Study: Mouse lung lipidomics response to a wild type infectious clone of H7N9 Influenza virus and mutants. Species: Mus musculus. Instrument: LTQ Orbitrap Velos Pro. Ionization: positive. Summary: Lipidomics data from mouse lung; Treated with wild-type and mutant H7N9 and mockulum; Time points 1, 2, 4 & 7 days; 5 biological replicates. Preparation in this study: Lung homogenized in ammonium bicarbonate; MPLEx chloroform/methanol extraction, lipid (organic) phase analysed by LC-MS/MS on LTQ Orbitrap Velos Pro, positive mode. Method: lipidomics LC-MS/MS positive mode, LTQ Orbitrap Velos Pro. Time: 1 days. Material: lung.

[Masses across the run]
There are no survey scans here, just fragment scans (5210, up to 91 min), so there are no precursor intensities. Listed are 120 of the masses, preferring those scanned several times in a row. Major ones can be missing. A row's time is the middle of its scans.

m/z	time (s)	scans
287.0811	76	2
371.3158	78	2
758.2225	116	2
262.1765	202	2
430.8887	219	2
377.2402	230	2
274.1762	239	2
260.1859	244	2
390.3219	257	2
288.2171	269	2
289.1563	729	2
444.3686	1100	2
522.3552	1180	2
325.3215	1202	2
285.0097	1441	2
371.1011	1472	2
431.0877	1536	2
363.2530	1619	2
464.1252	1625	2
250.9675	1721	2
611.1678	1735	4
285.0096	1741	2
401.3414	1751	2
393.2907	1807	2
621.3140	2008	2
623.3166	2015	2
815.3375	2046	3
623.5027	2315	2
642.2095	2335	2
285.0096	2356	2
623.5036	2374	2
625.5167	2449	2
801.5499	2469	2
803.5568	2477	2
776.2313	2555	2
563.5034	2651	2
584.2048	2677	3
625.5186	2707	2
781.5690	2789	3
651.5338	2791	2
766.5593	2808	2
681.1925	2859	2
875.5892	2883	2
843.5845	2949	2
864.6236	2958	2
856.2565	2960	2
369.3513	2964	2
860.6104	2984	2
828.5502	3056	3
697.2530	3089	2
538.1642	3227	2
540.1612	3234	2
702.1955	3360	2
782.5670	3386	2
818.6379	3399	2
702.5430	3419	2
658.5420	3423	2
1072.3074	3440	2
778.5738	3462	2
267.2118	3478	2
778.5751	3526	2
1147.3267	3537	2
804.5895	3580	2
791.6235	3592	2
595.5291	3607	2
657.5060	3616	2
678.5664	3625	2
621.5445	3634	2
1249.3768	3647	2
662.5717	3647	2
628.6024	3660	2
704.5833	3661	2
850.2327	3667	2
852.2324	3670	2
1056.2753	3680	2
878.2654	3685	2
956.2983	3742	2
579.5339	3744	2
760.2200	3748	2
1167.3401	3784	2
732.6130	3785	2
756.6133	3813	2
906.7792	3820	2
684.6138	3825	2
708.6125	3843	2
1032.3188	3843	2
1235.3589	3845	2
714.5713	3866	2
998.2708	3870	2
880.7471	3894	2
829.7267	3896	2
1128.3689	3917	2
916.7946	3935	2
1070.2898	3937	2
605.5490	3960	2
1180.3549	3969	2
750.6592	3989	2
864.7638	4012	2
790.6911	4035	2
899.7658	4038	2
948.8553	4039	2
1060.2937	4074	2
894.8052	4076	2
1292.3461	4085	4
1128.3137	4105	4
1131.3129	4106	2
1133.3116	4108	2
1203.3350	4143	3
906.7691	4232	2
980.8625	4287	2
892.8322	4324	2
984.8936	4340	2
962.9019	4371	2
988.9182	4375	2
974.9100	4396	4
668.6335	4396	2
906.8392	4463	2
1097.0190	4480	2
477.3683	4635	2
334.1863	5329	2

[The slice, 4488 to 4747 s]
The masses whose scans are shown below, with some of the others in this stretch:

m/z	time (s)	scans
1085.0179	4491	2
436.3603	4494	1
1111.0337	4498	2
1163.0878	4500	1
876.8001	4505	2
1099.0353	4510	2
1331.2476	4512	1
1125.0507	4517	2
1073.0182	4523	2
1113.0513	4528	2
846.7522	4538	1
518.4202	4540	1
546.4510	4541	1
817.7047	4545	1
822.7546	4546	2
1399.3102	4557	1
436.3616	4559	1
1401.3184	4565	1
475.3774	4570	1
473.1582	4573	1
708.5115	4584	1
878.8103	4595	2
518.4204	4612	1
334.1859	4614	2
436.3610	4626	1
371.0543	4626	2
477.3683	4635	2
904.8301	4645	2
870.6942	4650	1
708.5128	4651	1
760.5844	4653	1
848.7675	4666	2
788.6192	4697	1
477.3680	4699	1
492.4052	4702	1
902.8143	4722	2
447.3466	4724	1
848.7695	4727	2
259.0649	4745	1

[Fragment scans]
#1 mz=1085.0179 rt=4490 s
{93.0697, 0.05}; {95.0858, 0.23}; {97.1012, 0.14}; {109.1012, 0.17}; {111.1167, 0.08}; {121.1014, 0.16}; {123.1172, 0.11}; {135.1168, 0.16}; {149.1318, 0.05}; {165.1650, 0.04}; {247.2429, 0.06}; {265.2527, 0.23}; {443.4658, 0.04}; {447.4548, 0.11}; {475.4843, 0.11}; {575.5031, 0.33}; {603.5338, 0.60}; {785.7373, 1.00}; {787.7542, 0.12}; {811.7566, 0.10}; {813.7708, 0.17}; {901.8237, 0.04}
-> C70H134NO6+; most likely C70H130O6 as [M+NH4]+. No structure assigned. Likely class: Glycerolipids.
Assigned peaks:
93.0697: C7H9+
95.0858: C7H11+
97.1012: C7H13+
109.1012: C8H13+
111.1167: C8H15+
121.1014: C9H13+
123.1172: C9H15+
135.1168: C10H15+
149.1318: C11H17+
247.2429: C18H31+
265.2527: C18H33O+
447.4548: C31H59O+
603.5338: C39H71O4+
785.7373: C52H97O4+
787.7542: C52H99O4+
811.7566: C54H99O4+
813.7708: C54H101O4+
901.8237: C58H109O6+

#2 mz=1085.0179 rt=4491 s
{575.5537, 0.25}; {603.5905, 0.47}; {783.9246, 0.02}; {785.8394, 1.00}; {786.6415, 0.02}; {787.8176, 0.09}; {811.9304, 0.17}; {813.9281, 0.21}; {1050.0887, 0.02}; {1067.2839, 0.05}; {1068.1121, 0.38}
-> The ion is C70H134NO6+. A better scan would help confirm this.

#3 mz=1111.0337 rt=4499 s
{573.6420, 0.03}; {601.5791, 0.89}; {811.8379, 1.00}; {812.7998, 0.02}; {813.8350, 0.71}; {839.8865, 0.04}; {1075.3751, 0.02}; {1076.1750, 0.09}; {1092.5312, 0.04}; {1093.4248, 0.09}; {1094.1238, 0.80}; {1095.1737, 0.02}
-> Ion formula probably C72H136NO6+. A better scan would help confirm this.

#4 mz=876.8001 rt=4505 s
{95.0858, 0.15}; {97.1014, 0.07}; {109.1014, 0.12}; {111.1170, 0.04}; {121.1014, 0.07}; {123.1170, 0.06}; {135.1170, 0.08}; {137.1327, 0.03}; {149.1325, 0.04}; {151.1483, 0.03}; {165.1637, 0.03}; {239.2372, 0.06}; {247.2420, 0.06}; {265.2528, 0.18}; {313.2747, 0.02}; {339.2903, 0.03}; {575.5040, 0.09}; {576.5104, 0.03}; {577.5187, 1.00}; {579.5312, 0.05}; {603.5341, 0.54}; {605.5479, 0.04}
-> Lipid: TG 52:2 (C55H102O6, [M+NH4]+). Sum composition; the individual chains are not resolved.
Assigned peaks:
95.0858: C7H11+
97.1014: C7H13+
109.1014: C8H13+
111.1170: C8H15+
121.1014: C9H13+
123.1170: C9H15+
135.1170: C10H15+
239.2372: C16H31O+
247.2420: C18H31+
265.2528: C18H33O+
575.5040: C37H67O4+
577.5187: C37H69O4+
603.5341: C39H71O4+
605.5479: C39H73O4+

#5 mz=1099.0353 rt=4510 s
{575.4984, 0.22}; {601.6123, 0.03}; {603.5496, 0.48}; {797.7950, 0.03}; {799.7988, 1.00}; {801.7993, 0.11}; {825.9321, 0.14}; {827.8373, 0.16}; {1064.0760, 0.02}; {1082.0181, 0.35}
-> Ion formula probably C71H136NO6+. A better scan would help confirm this.

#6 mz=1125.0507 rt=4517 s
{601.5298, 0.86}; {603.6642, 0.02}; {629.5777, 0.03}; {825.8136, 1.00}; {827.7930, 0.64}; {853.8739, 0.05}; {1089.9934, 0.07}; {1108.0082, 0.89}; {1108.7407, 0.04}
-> Ion formula probably C73H138NO6+.

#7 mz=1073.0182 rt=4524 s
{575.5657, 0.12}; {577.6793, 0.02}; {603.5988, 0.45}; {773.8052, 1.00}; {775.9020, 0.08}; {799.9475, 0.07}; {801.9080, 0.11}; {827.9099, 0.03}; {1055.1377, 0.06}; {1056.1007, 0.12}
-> The ion is C69H134NO6+. A better scan would help confirm this.

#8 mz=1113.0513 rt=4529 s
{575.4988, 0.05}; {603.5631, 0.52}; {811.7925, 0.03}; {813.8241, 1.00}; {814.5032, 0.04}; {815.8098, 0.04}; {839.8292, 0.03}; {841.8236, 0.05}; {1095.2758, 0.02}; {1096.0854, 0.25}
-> Ion formula probably C72H138NO6+.

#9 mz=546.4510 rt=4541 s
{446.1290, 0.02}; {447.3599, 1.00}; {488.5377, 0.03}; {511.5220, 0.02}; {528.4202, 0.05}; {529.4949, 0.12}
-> Ion formula probably C34H60NO4+.

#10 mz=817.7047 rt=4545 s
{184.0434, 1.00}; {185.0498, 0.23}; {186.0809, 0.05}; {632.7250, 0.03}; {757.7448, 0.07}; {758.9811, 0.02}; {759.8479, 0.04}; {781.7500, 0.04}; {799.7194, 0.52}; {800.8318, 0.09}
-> Ion formula probably C47H96N2O6P+. The selected precursor is its M+2 isotope peak.

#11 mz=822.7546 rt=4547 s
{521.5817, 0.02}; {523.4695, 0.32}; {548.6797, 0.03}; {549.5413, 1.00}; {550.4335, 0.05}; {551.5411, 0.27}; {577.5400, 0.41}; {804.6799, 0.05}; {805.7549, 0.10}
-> Ion formula probably C51H100NO6+.

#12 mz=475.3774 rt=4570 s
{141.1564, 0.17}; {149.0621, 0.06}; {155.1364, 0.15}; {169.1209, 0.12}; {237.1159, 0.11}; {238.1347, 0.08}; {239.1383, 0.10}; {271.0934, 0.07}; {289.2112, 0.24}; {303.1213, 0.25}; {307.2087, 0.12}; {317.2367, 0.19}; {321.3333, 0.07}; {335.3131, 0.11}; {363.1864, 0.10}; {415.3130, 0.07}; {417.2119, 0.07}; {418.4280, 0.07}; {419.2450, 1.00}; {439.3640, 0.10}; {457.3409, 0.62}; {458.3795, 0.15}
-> Ion formula probably C30H51O4+. A better scan would help confirm this. Much of the strong signal is not assigned to this ion.

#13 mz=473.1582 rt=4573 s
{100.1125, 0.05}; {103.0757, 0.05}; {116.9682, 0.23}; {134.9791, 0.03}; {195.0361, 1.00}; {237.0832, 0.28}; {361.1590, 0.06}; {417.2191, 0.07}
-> By mass alone: 103.0757 C5H11O2+, 100.1125 C6H14N+.

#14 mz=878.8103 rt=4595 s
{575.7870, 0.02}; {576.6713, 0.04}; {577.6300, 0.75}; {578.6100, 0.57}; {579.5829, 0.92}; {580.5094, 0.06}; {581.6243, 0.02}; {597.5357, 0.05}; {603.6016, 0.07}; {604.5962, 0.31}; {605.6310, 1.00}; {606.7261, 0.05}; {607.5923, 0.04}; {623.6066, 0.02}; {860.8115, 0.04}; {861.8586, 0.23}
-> Ion formula probably C55H106NO6+. The selected precursor is its M+2 isotope peak.

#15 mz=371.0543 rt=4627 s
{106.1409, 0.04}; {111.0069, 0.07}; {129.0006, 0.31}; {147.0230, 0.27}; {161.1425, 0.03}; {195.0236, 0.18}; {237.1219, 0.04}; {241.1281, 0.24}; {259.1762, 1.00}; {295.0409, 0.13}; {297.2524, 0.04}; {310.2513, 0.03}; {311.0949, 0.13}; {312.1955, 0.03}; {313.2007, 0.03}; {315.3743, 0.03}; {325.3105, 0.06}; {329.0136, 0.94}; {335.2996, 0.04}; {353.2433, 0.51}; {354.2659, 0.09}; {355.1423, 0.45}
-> Likely metal adduct ion. A better scan would help confirm this.

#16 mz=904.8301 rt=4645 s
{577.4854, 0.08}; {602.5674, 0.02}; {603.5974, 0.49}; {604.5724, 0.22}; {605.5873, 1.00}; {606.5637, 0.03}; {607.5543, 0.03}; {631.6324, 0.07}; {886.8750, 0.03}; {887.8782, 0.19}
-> Ion formula probably C57H110NO6+.
Assigned peaks:
577.4854: C36H65O5+
605.5873: C40H77O3+

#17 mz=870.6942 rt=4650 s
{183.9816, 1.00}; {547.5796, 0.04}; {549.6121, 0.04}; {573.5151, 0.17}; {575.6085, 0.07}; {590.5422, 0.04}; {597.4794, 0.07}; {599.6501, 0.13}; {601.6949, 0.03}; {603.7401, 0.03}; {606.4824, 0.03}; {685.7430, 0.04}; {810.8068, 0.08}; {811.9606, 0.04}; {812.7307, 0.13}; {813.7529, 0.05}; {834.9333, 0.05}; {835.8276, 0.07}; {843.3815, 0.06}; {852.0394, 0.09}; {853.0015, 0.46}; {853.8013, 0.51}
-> Ion formula probably C50H97NO8P+.

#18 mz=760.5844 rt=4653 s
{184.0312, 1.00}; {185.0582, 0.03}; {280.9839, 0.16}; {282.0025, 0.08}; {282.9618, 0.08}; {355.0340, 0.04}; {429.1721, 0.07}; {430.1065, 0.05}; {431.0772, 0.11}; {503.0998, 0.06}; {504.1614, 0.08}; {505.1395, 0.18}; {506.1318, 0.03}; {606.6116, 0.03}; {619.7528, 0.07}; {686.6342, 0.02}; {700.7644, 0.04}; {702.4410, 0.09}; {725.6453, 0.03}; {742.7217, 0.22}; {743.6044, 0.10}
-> The ion is C42H83NO8P+. Likely class: Glycerophospholipids.

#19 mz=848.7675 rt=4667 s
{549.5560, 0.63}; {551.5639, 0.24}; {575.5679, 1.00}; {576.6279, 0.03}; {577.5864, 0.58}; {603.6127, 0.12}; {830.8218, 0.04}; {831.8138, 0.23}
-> The ion is C53H102NO6+. A better scan would help confirm this.

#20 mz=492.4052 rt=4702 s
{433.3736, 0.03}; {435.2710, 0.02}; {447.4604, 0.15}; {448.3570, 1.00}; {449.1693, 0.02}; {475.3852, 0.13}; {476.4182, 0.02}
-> Tentative formulas, best first: C30H54NO4+, score 0.35.

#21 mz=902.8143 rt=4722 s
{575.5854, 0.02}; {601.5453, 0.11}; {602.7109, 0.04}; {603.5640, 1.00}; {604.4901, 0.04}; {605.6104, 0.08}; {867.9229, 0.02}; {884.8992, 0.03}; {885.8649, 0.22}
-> Ion formula probably C57H108NO6+.

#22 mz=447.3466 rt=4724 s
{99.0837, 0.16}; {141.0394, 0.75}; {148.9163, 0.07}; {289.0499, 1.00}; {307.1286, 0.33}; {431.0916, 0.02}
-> Ion formula probably C28H47O4+. Much of the strong signal is not assigned to this ion.

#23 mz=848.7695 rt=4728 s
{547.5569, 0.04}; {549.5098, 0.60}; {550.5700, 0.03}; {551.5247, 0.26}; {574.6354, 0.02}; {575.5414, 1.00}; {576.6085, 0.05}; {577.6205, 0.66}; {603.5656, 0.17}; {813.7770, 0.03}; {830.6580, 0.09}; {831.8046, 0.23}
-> Ion formula probably C53H102NO6+.
Assigned peaks:
575.5414: C38H71O3+
576.6085: C39H78NO+

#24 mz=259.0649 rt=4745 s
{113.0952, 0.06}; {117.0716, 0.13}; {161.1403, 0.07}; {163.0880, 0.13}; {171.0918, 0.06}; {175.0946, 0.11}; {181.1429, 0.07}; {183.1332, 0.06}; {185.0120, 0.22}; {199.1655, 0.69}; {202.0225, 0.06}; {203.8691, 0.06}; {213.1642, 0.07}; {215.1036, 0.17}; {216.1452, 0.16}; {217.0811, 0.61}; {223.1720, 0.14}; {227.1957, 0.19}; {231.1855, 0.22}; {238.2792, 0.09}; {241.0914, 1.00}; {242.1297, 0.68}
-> By mass alone: 171.0918 C11H11N2+.

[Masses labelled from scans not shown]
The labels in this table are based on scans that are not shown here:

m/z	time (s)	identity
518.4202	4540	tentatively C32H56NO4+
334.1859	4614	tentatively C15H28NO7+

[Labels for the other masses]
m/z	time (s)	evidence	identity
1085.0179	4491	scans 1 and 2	probably C70H130O6 [M+NH4]+
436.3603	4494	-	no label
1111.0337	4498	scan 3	tentatively C72H136NO6+
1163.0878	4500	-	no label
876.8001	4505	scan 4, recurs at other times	TG 52:2, C55H102O6 [M+NH4]+ (perhaps background, or a peak's tail)
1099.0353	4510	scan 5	tentatively C71H136NO6+
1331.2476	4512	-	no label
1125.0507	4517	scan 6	tentatively C73H138NO6+
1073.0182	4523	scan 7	probably C69H134NO6+
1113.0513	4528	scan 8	tentatively C72H138NO6+
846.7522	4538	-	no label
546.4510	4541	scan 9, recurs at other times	tentatively C34H60NO4+ (perhaps background, or a peak's tail)
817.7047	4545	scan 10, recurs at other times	perhaps an isotope peak of C47H96N2O6P+ (perhaps background, or a peak's tail)
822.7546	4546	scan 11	tentatively C51H100NO6+
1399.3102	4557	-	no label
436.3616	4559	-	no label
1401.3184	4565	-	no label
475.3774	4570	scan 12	tentatively C30H51O4+ (the spectrum may be mixed)
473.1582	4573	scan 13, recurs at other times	no label (perhaps background, or a peak's tail)
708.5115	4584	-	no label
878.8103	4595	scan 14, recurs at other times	perhaps an isotope peak of C55H106NO6+ (perhaps background, or a peak's tail)
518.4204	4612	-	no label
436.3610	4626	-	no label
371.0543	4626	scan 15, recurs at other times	probably a metal adduct ion (perhaps background, or a peak's tail)
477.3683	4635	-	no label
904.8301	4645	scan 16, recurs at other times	tentatively C57H110NO6+ (perhaps background, or a peak's tail)
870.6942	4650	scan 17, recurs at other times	tentatively C50H97NO8P+ (perhaps background, or a peak's tail)
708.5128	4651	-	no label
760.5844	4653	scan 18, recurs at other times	C42H83NO8P+ (perhaps background, or a peak's tail)
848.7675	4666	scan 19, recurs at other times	probably C53H102NO6+ (perhaps background, or a peak's tail)
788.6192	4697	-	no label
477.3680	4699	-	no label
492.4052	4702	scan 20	no label
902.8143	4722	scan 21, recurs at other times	tentatively C57H108NO6+ (perhaps background, or a peak's tail)
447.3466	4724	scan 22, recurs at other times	tentatively C28H47O4+ (the spectrum may be mixed) (perhaps background, or a peak's tail)
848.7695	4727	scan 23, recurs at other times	tentatively C53H102NO6+ (perhaps background, or a peak's tail)
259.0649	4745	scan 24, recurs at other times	no label (perhaps background, or a peak's tail)